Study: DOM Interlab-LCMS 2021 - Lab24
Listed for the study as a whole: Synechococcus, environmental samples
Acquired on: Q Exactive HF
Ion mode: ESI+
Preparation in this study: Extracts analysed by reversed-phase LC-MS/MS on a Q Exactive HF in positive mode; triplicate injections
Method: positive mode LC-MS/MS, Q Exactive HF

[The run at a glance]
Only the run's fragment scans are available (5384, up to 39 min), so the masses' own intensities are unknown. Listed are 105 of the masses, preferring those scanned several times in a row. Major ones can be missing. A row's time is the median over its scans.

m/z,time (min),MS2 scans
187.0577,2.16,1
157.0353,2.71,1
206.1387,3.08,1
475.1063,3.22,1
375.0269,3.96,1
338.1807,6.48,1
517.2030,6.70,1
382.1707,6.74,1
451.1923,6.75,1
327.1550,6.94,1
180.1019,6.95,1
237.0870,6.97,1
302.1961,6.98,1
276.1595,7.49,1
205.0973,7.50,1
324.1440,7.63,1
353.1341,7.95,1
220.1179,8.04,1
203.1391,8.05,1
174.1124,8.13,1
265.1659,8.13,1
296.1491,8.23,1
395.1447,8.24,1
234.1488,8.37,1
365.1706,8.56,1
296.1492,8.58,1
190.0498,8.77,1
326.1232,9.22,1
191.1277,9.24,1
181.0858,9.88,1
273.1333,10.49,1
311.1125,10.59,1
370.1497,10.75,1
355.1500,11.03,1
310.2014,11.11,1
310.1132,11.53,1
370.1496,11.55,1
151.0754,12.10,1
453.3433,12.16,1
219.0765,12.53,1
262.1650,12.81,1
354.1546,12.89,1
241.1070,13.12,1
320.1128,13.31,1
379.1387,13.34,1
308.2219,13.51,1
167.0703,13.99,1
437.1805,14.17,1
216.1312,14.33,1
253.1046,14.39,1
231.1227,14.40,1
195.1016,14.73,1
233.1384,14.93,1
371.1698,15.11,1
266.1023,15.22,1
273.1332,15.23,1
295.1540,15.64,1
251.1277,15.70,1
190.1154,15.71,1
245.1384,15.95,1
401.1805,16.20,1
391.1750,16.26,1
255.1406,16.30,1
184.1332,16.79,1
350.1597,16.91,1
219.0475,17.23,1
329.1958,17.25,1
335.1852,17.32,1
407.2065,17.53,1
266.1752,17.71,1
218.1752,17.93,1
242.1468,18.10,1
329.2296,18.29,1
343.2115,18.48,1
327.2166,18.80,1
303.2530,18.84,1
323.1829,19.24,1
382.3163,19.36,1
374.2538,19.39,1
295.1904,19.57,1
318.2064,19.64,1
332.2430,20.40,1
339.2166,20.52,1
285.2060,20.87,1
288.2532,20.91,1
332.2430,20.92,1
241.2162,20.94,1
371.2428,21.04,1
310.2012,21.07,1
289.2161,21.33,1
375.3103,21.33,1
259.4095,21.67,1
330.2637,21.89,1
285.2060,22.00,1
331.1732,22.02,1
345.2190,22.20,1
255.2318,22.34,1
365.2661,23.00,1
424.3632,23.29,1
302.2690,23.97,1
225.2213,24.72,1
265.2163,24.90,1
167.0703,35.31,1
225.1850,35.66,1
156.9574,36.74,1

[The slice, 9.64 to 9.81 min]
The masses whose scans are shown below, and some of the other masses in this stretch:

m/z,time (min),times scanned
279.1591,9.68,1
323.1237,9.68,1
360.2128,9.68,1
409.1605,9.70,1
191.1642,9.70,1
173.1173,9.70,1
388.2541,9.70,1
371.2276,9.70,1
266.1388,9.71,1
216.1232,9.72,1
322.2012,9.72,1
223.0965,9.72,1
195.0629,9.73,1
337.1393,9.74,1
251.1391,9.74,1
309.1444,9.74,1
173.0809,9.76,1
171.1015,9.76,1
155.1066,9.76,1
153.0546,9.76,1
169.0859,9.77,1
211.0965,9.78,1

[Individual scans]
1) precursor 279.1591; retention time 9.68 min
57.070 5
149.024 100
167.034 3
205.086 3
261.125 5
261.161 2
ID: Tentatively MEHP, CCCCC(CC)COC(=O)c1ccccc1C(=O)O or a related isomer (C16H22O4, [M+H]+).
Chance of each structure for C16H22O4 [M+H]+: MEHP, CCCCC(CC)COC(=O)c1ccccc1C(=O)O, p=0.32; Octyl hydrogen phthalate, CCCCCCCCOC(=O)c1ccccc1C(=O)O, p=0.04; other, p=0.64
Peak assignments: 57.070 C4H9+; 149.024 C8H5O3+

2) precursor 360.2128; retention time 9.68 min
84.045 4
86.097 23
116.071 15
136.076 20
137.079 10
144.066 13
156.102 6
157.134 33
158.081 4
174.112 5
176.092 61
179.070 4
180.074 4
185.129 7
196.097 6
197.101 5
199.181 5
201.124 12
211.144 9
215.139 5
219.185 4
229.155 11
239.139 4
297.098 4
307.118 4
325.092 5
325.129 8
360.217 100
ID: Losses from the precursor: C8H13NO5 to 157.134. By mass alone: 174.112 C8H16NO3+, 158.081 C7H12NO3+, 157.134 C8H17N2O+, 156.102 C8H14NO2+, 144.066 C6H10NO3+, 136.076 C8H10NO+, 116.071 C5H10NO2+, 86.097 C5H12N+, 84.045 C4H6NO+. Possible markers: 136.076 (tyrosine immonium), 86.097 (leucine or isoleucine immonium). Ranked ion formulas (unconfirmed): C16H30N3O6+ 0.42. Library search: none.

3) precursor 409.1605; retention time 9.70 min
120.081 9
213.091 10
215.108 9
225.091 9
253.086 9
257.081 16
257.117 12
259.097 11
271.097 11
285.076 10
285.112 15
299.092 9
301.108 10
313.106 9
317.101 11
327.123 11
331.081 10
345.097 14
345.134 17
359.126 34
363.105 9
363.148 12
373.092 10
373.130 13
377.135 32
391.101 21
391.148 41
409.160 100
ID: Likely formula C19H24N2O8 ([M+H]+, ion C19H25N2O8+).
Peak assignments: 120.081 C8H10N+; 213.091 C14H13O2+; 215.108 C14H15O2+; 225.091 C15H13O2+; 253.086 C16H13O3+; 257.081 C15H13O4+; 257.117 C16H17O3+; 259.097 C15H15O4+; 271.097 C16H15O4+; 285.076 C16H13O5+; 285.112 C17H17O4+; 299.092 C17H15O5+; 301.108 C17H17O5+; 313.106 C18H17O5+; 331.081 C17H15O7+; 345.097 C18H17O7+; 377.135 C18H21N2O7+ loss of CH4O; 409.160 C19H25N2O8+ (precursor)

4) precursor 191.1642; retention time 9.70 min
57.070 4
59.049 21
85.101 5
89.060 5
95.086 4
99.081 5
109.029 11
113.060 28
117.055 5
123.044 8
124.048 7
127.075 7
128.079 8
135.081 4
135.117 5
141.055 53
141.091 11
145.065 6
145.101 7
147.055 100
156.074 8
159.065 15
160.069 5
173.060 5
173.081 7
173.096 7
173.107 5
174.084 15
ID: The ion is C10H23O3+. A better scan would help confirm this.

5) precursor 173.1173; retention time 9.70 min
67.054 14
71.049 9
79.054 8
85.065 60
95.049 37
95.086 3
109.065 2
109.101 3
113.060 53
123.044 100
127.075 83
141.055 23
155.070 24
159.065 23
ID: Likely formula C9H16O3 ([M+H]+, ion C9H17O3+).
Peak assignments: 67.054 C5H7+; 71.049 C4H7O+; 79.054 C6H7+; 85.065 C5H9O+ loss of C4H8O2; 95.049 C6H7O+; 113.060 C6H9O2+ loss of C3H8O; 127.075 C7H11O2+ loss of C2H6O

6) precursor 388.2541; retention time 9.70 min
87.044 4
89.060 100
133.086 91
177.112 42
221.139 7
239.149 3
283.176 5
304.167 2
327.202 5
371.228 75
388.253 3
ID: [M+NH4]+ of C16H34O9: Octaethylene glycol, OCCOCCOCCOCCOCCOCCOCCOCCO. Class: Organooxygen compounds.
Chance of each structure for C16H34O9 [M+NH4]+: Octaethylene glycol, OCCOCCOCCOCCOCCOCCOCCOCCO, p=0.92; other, p=0.08
Peak assignments: 89.060 C4H9O2+ (*CCOCCO); 133.086 C6H13O3+ (*CCOCCOCCO); 177.112 C8H17O4+ (*CCOCCOCCOCCO); 283.176 C12H27O7+ (*OCCOCCOCCOCCOCCOCCO); 327.202 C14H31O8+ (*OCCOCCOCCOCCOCCOCCOCCO); 371.228 C16H35O9+ loss of NH3; 388.253 C16H38NO9+ (precursor)

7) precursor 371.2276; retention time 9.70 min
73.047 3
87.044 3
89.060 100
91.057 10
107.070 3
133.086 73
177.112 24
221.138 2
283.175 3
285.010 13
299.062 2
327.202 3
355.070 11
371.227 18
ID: Comes out with scan 6, and the two masses fit one molecule, C16H34O9, as [M+NH4]+ there and [M+H]+ here. [M+H]+ of C16H34O9: Octaethylene glycol, OCCOCCOCCOCCOCCOCCOCCOCCO. Class: Organooxygen compounds.
Chance of each structure for C16H34O9 [M+H]+: Octaethylene glycol, OCCOCCOCCOCCOCCOCCOCCOCCO, p=0.90; other, p=0.10
Peak assignments: 89.060 C4H9O2+ (*CCOCCO); 133.086 C6H13O3+ (*CCOCCOCCO); 177.112 C8H17O4+ (*CCOCCOCCOCCO); 371.227 C16H35O9+ (precursor)

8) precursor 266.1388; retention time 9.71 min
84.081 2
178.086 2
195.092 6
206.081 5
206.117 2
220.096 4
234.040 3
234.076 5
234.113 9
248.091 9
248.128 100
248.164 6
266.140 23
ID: The ion is C14H20NO4+.
Peak assignments: 206.081 C11H12NO3+ loss of C3H8O; 234.113 C13H16NO3+ loss of CH4O; 248.128 C14H18NO3+ loss of H2O; 266.140 C14H20NO4+ (precursor)

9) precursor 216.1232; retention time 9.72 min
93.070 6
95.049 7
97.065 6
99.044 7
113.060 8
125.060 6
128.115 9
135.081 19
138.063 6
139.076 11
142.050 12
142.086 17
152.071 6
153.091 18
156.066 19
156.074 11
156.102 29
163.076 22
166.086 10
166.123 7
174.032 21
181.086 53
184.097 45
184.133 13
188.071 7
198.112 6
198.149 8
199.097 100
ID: The ion is C10H18NO4+.
Peak assignments: 93.070 C7H9+; 95.049 C6H7O+; 97.065 C6H9O+; 99.044 C5H7O2+; 113.060 C6H9O2+; 125.060 C7H9O2+ loss of C3H9NO2; 135.081 C9H11O+; 139.076 C8H11O2+ loss of C2H7NO2; 152.071 C8H10NO2+; 153.091 C9H13O2+ loss of CH5NO2; 156.066 C7H10NO3+ loss of C3H8O; 156.102 C8H14NO2+ loss of C2H4O2; 163.076 C10H11O2+ loss of 2 H2O + NH3; 166.086 C9H12NO2+; 181.086 C10H13O3+ loss of H2O + NH3; 184.097 C9H14NO3+ loss of CH4O; 198.112 C10H16NO3+ loss of H2O; 199.097 C10H15O4+ loss of NH3

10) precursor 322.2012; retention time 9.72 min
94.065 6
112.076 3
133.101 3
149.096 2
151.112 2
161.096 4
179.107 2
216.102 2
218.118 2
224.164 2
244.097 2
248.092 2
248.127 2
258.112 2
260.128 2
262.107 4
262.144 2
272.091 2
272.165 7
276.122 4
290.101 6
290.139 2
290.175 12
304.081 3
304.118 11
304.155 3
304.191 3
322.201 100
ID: Ion formula probably C18H28NO4+.
Peak assignments: 94.065 C6H8N+; 112.076 C6H10NO+; 133.101 C10H13+; 149.096 C10H13O+; 151.112 C10H15O+; 161.096 C11H13O+; 179.107 C11H15O2+; 218.118 C13H16NO2+; 224.164 C13H22NO2+ loss of C5H6O2; 248.127 C14H18NO3+ loss of C4H10O; 260.128 C15H18NO3+; 262.144 C15H20NO3+ loss of C3H8O; 272.165 C17H22NO2+; 290.175 C17H24NO3+ loss of CH4O; 304.191 C18H26NO3+ loss of H2O; 322.201 C18H28NO4+ (precursor)

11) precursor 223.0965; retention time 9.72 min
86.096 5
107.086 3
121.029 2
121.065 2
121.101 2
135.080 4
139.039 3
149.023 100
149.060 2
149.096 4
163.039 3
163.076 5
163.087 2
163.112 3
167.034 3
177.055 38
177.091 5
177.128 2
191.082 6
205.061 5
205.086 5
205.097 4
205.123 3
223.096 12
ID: Tentatively Diethyl phthalate, CCOC(=O)c1ccccc1C(=O)OCC or a related isomer (C12H14O4, [M+H]+).
Chance of each structure for C12H14O4 [M+H]+: Diethyl phthalate, CCOC(=O)c1ccccc1C(=O)OCC, p=0.22; other, p=0.78
Peak assignments: 149.023 C8H5O3+ loss of C4H10O; 163.076 C10H11O2+ loss of C2H4O2; 177.055 C10H9O3+ loss of C2H6O; 177.091 C11H13O2+ loss of CH2O2; 205.086 C12H13O3+ loss of H2O; 223.096 C12H15O4+ (precursor)

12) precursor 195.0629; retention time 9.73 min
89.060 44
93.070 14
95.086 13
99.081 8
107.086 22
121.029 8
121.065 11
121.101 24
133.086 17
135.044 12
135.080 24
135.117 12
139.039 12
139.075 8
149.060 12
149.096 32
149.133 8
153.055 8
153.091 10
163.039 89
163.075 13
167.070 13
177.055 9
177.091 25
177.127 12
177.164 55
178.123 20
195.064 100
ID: The ion is C8H12NaO4+. Another ion of the same compound would help confirm this.

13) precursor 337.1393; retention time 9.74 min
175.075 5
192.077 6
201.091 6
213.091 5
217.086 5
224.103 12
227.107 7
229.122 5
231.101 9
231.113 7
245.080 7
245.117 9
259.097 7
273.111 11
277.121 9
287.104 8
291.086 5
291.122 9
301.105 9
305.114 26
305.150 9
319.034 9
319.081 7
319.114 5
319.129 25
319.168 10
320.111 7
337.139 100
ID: Likely formula C16H20N2O6 ([M+H]+, ion C16H21N2O6+). A better scan would help confirm this.
Peak assignments: 175.075 C11H11O2+; 201.091 C13H13O2+; 213.091 C14H13O2+; 217.086 C13H13O3+; 227.107 C15H15O2+; 229.122 C15H17O2+; 231.101 C14H15O3+; 231.113 C13H15N2O2+; 245.080 C14H13O4+ loss of C2H8N2O2; 245.117 C15H17O3+ loss of CH4N2O3; 259.097 C15H15O4+ loss of CH6N2O2; 291.086 C15H15O6+ loss of CH6N2; 305.114 C15H17N2O5+ loss of CH4O; 319.129 C16H19N2O5+ loss of H2O; 337.139 C16H21N2O6+ (precursor)

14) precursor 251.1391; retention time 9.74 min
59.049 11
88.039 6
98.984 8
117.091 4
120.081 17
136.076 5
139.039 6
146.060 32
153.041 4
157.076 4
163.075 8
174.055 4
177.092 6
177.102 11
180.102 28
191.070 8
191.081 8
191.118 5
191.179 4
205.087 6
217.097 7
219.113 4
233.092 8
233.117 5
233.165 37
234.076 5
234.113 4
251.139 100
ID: Likely formula C13H18N2O3 ([M+H]+, ion C13H19N2O3+).
Peak assignments: 59.049 C3H7O+; 88.039 C3H6NO2+; 117.091 C6H13O2+; 120.081 C8H10N+; 136.076 C8H10NO+; 139.039 C7H7O3+; 146.060 C9H8NO+; 157.076 C10H9N2+; 163.075 C10H11O2+ loss of C3H8N2O; 174.055 C10H8NO2+; 177.092 C11H13O2+ loss of C2H6N2O; 177.102 C10H13N2O+ loss of C3H6O2; 180.102 C10H14NO2+ loss of C3H5NO; 191.070 C11H11O3+ loss of C2H8N2; 191.081 C10H11N2O2+ loss of C3H8O; 191.118 C11H15N2O+ loss of C2H4O2; 205.087 C12H13O3+ loss of CH6N2; 217.097 C12H13N2O2+; 219.113 C12H15N2O2+ loss of CH4O; 234.113 C13H16NO3+ loss of NH3; 251.139 C13H19N2O3+ (precursor)

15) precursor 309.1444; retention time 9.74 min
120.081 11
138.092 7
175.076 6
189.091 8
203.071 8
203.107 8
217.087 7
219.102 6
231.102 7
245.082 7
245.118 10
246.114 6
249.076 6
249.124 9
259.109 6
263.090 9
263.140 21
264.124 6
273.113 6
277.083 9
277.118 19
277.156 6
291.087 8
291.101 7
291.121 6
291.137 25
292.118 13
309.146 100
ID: Likely formula C15H20N2O5 ([M+H]+, ion C15H21N2O5+).
Peak assignments: 120.081 C8H10N+; 138.092 C8H12NO+; 175.076 C11H11O2+; 189.091 C12H13O2+; 203.071 C12H11O3+; 203.107 C13H15O2+; 217.087 C13H13O3+ loss of C2H8N2O2; 219.102 C13H15O3+ loss of C2H6N2O2; 231.102 C14H15O3+ loss of CH6N2O2; 245.082 C14H13O4+; 249.076 C13H13O5+ loss of C2H8N2; 249.124 C13H17N2O3+ loss of C2H4O2; 264.124 C14H18NO4+ loss of CH3NO; 277.118 C14H17N2O4+ loss of CH4O; 292.118 C15H18NO5+ loss of NH3; 309.146 C15H21N2O5+ (precursor)

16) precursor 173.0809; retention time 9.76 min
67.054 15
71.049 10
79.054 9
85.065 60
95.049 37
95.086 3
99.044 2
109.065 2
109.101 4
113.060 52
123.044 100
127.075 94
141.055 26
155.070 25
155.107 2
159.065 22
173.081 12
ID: The ion is C8H13O4+.
Peak assignments: 67.054 C5H7+; 71.049 C4H7O+; 79.054 C6H7+ loss of C2H6O4; 85.065 C5H9O+ loss of C3H4O3; 95.049 C6H7O+ loss of C2H6O3; 113.060 C6H9O2+ loss of C2H4O2; 123.044 C7H7O2+; 127.075 C7H11O2+ loss of CH2O2; 141.055 C7H9O3+ loss of CH4O; 155.070 C8H11O3+ loss of H2O; 159.065 C7H11O4+ loss of CH2; 173.081 C8H13O4+ (precursor)

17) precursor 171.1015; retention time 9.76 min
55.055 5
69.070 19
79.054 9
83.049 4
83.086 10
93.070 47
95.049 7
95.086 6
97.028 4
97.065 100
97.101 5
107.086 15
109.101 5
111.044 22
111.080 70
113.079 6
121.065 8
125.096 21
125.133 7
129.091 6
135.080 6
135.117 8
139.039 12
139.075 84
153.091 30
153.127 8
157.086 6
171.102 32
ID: Likely formula C9H14O3 ([M+H]+, ion C9H15O3+).
Peak assignments: 55.055 C4H7+; 69.070 C5H9+; 79.054 C6H7+ loss of C3H8O3; 83.049 C5H7O+ loss of C4H8O2; 83.086 C6H11+ loss of C3H4O3; 93.070 C7H9+ loss of C2H6O3; 95.049 C6H7O+ loss of C3H8O2; 95.086 C7H11+ loss of C2H4O3; 97.028 C5H5O2+ loss of C4H10O; 97.065 C6H9O+ loss of C3H6O2; 97.101 C7H13+ loss of C2H2O3; 107.086 C8H11+ loss of CH2O2 + H2O; 109.101 C8H13+ loss of CH2O3; 111.044 C6H7O2+ loss of C3H8O; 111.080 C7H11O+ loss of C2H4O2; 121.065 C8H9O+; 125.096 C8H13O+ loss of CH2O2; 129.091 C7H13O2+ loss of C2H2O; 135.080 C9H11O+ loss of 2 H2O; 139.075 C8H11O2+ loss of CH4O; 153.091 C9H13O2+ loss of H2O; 157.086 C8H13O3+ loss of CH2; 171.102 C9H15O3+ (precursor)

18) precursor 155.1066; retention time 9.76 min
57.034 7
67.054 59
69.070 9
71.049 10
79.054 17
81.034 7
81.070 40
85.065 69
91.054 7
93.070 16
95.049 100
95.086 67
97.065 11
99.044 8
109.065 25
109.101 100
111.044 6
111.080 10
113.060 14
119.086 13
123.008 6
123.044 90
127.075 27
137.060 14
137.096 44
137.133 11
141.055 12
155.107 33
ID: Likely formula C9H14O2 ([M+H]+, ion C9H15O2+).
Peak assignments: 57.034 C3H5O+ loss of C6H10O; 67.054 C5H7+ loss of C4H8O2; 69.070 C5H9+ loss of C4H6O2; 71.049 C4H7O+ loss of C5H8O; 79.054 C6H7+ loss of C3H8O2; 81.034 C5H5O+ loss of C4H10O; 81.070 C6H9+ loss of C3H6O2; 85.065 C5H9O+ loss of C4H6O; 91.054 C7H7+; 93.070 C7H9+ loss of C2H6O2; 95.049 C6H7O+ loss of C3H8O; 95.086 C7H11+ loss of C2H4O2; 97.065 C6H9O+ loss of C3H6O; 99.044 C5H7O2+ loss of C4H8; 109.065 C7H9O+ loss of C2H6O; 109.101 C8H13+ loss of CH2O2; 111.044 C6H7O2+ loss of C3H8; 111.080 C7H11O+ loss of C2H4O; 113.060 C6H9O2+ loss of C3H6; 119.086 C9H11+ loss of 2 H2O; 127.075 C7H11O2+ loss of C2H4; 137.096 C9H13O+ loss of H2O; 155.107 C9H15O2+ (precursor)

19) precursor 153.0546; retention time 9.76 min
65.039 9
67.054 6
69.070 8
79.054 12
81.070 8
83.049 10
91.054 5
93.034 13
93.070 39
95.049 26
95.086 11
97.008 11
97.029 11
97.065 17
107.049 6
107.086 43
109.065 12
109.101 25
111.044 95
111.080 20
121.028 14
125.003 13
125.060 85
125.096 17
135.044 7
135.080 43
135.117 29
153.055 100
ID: The ion is C8H9O3+.
Peak assignments: 65.039 C5H5+ loss of C3H4O3; 67.054 C5H7+ loss of C3H2O3; 69.070 C5H9+ loss of C3O3; 79.054 C6H7+ loss of C2H2O3; 81.070 C6H9+ loss of C2O3; 83.049 C5H7O+ loss of C3H2O2; 91.054 C7H7+ loss of CH2O3; 93.034 C6H5O+ loss of C2H4O2; 95.049 C6H7O+ loss of C2H2O2; 97.029 C5H5O2+ loss of C3H4O; 97.065 C6H9O+ loss of C2O2; 107.049 C7H7O+ loss of CH2O2; 109.065 C7H9O+ loss of CO2; 111.044 C6H7O2+ loss of C2H2O; 121.028 C7H5O2+ loss of CH4O; 125.060 C7H9O2+ loss of CO; 135.044 C8H7O2+ loss of H2O; 153.055 C8H9O3+ (precursor)

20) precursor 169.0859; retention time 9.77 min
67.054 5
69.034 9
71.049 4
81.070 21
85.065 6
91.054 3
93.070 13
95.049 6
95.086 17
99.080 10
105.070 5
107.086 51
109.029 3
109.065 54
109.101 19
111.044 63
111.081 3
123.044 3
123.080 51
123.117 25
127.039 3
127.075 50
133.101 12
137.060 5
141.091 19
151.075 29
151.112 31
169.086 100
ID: The ion is C9H13O3+.
Peak assignments: 67.054 C5H7+; 69.034 C4H5O+; 71.049 C4H7O+ loss of C5H6O2; 81.070 C6H9+ loss of C3H4O3; 85.065 C5H9O+ loss of C4H4O2; 91.054 C7H7+ loss of C2H6O3; 93.070 C7H9+ loss of C2H4O3; 95.049 C6H7O+ loss of C3H6O2; 95.086 C7H11+ loss of C2H2O3; 99.080 C6H11O+ loss of C3H2O2; 105.070 C8H9+ loss of CH2O2 + H2O; 107.086 C8H11+ loss of CH2O3; 109.029 C6H5O2+ loss of C3H8O; 109.065 C7H9O+ loss of C2H4O2; 111.044 C6H7O2+ loss of C3H6O; 111.081 C7H11O+ loss of C2H2O2; 123.044 C7H7O2+ loss of C2H6O; 123.080 C8H11O+ loss of CH2O2; 127.039 C6H7O3+ loss of C3H6; 127.075 C7H11O2+ loss of C2H2O; 137.060 C8H9O2+ loss of CH4O; 141.091 C8H13O2+ loss of CO; 151.075 C9H11O2+ loss of H2O; 169.086 C9H13O3+ (precursor)

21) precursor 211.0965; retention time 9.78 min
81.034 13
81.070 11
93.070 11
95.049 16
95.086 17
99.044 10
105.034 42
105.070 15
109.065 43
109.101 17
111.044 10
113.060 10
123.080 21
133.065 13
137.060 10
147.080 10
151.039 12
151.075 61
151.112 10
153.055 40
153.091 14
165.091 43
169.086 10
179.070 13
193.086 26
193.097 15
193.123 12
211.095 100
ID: The ion is C11H15O4+.
Peak assignments: 81.034 C5H5O+; 81.070 C6H9+; 93.070 C7H9+; 95.049 C6H7O+; 95.086 C7H11+; 99.044 C5H7O2+; 105.034 C7H5O+; 105.070 C8H9+; 109.065 C7H9O+; 109.101 C8H13+; 111.044 C6H7O2+; 113.060 C6H9O2+ loss of C5H6O2; 123.080 C8H11O+ loss of C3H4O3; 133.065 C9H9O+ loss of C2H6O3; 137.060 C8H9O2+ loss of C3H6O2; 147.080 C10H11O+ loss of CH2O2 + H2O; 151.039 C8H7O3+ loss of C3H8O; 151.075 C9H11O2+ loss of C2H4O2; 153.055 C8H9O3+ loss of C3H6O; 153.091 C9H13O2+ loss of C2H2O2; 165.091 C10H13O2+ loss of CH2O2; 169.086 C9H13O3+ loss of C2H2O; 179.070 C10H11O3+ loss of CH4O; 193.086 C11H13O3+ loss of H2O; 211.095 C11H15O4+ (precursor)

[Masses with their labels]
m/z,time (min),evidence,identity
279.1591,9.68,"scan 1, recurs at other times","tentatively MEHP or an isomer, C16H22O4 [M+H]+, usually a lab contaminant (perhaps background, or a peak's tail)"
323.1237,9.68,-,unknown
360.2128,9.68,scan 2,unknown
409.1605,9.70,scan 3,probably C19H24N2O8 [M+H]+
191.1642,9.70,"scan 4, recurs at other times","probably C10H23O3+ (perhaps background, or a peak's tail)"
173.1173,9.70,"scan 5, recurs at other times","probably C9H16O3 [M+H]+ (perhaps background, or a peak's tail)"
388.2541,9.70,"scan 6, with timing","probably [M+NH4]+ of the molecule that gives 371.2276 (Octaethylene glycol), usually a lab contaminant"
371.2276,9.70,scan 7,"Octaethylene glycol, C16H34O9 [M+H]+, usually a lab contaminant"
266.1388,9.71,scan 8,C14H20NO4+
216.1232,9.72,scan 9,C10H18NO4+
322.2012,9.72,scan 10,tentatively C18H28NO4+
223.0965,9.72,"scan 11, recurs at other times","tentatively Diethyl phthalate or an isomer, C12H14O4 [M+H]+, usually a lab contaminant (perhaps background, or a peak's tail)"
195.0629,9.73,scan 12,probably C8H12NaO4+
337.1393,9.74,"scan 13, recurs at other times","probably C16H20N2O6 [M+H]+ (perhaps background, or a peak's tail)"
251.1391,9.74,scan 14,probably C13H18N2O3 [M+H]+
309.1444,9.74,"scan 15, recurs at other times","probably C15H20N2O5 [M+H]+ (perhaps background, or a peak's tail)"
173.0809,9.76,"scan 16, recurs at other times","C8H13O4+ (perhaps background, or a peak's tail)"
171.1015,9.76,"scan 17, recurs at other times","probably C9H14O3 [M+H]+ (perhaps background, or a peak's tail)"
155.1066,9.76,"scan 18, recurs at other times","probably C9H14O2 [M+H]+ (perhaps background, or a peak's tail)"
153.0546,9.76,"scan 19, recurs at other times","C8H9O3+ (perhaps background, or a peak's tail)"
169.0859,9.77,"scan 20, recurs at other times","C9H13O3+ (perhaps background, or a peak's tail)"
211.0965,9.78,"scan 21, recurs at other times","C11H15O4+ (perhaps background, or a peak's tail)"

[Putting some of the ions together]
- At 9.70 min, 2 masses probably come from one molecule, Octaethylene glycol (C16H34O9), usually a lab contaminant: 371.2276 [M+H]+ and 388.2541 [M+NH4]+.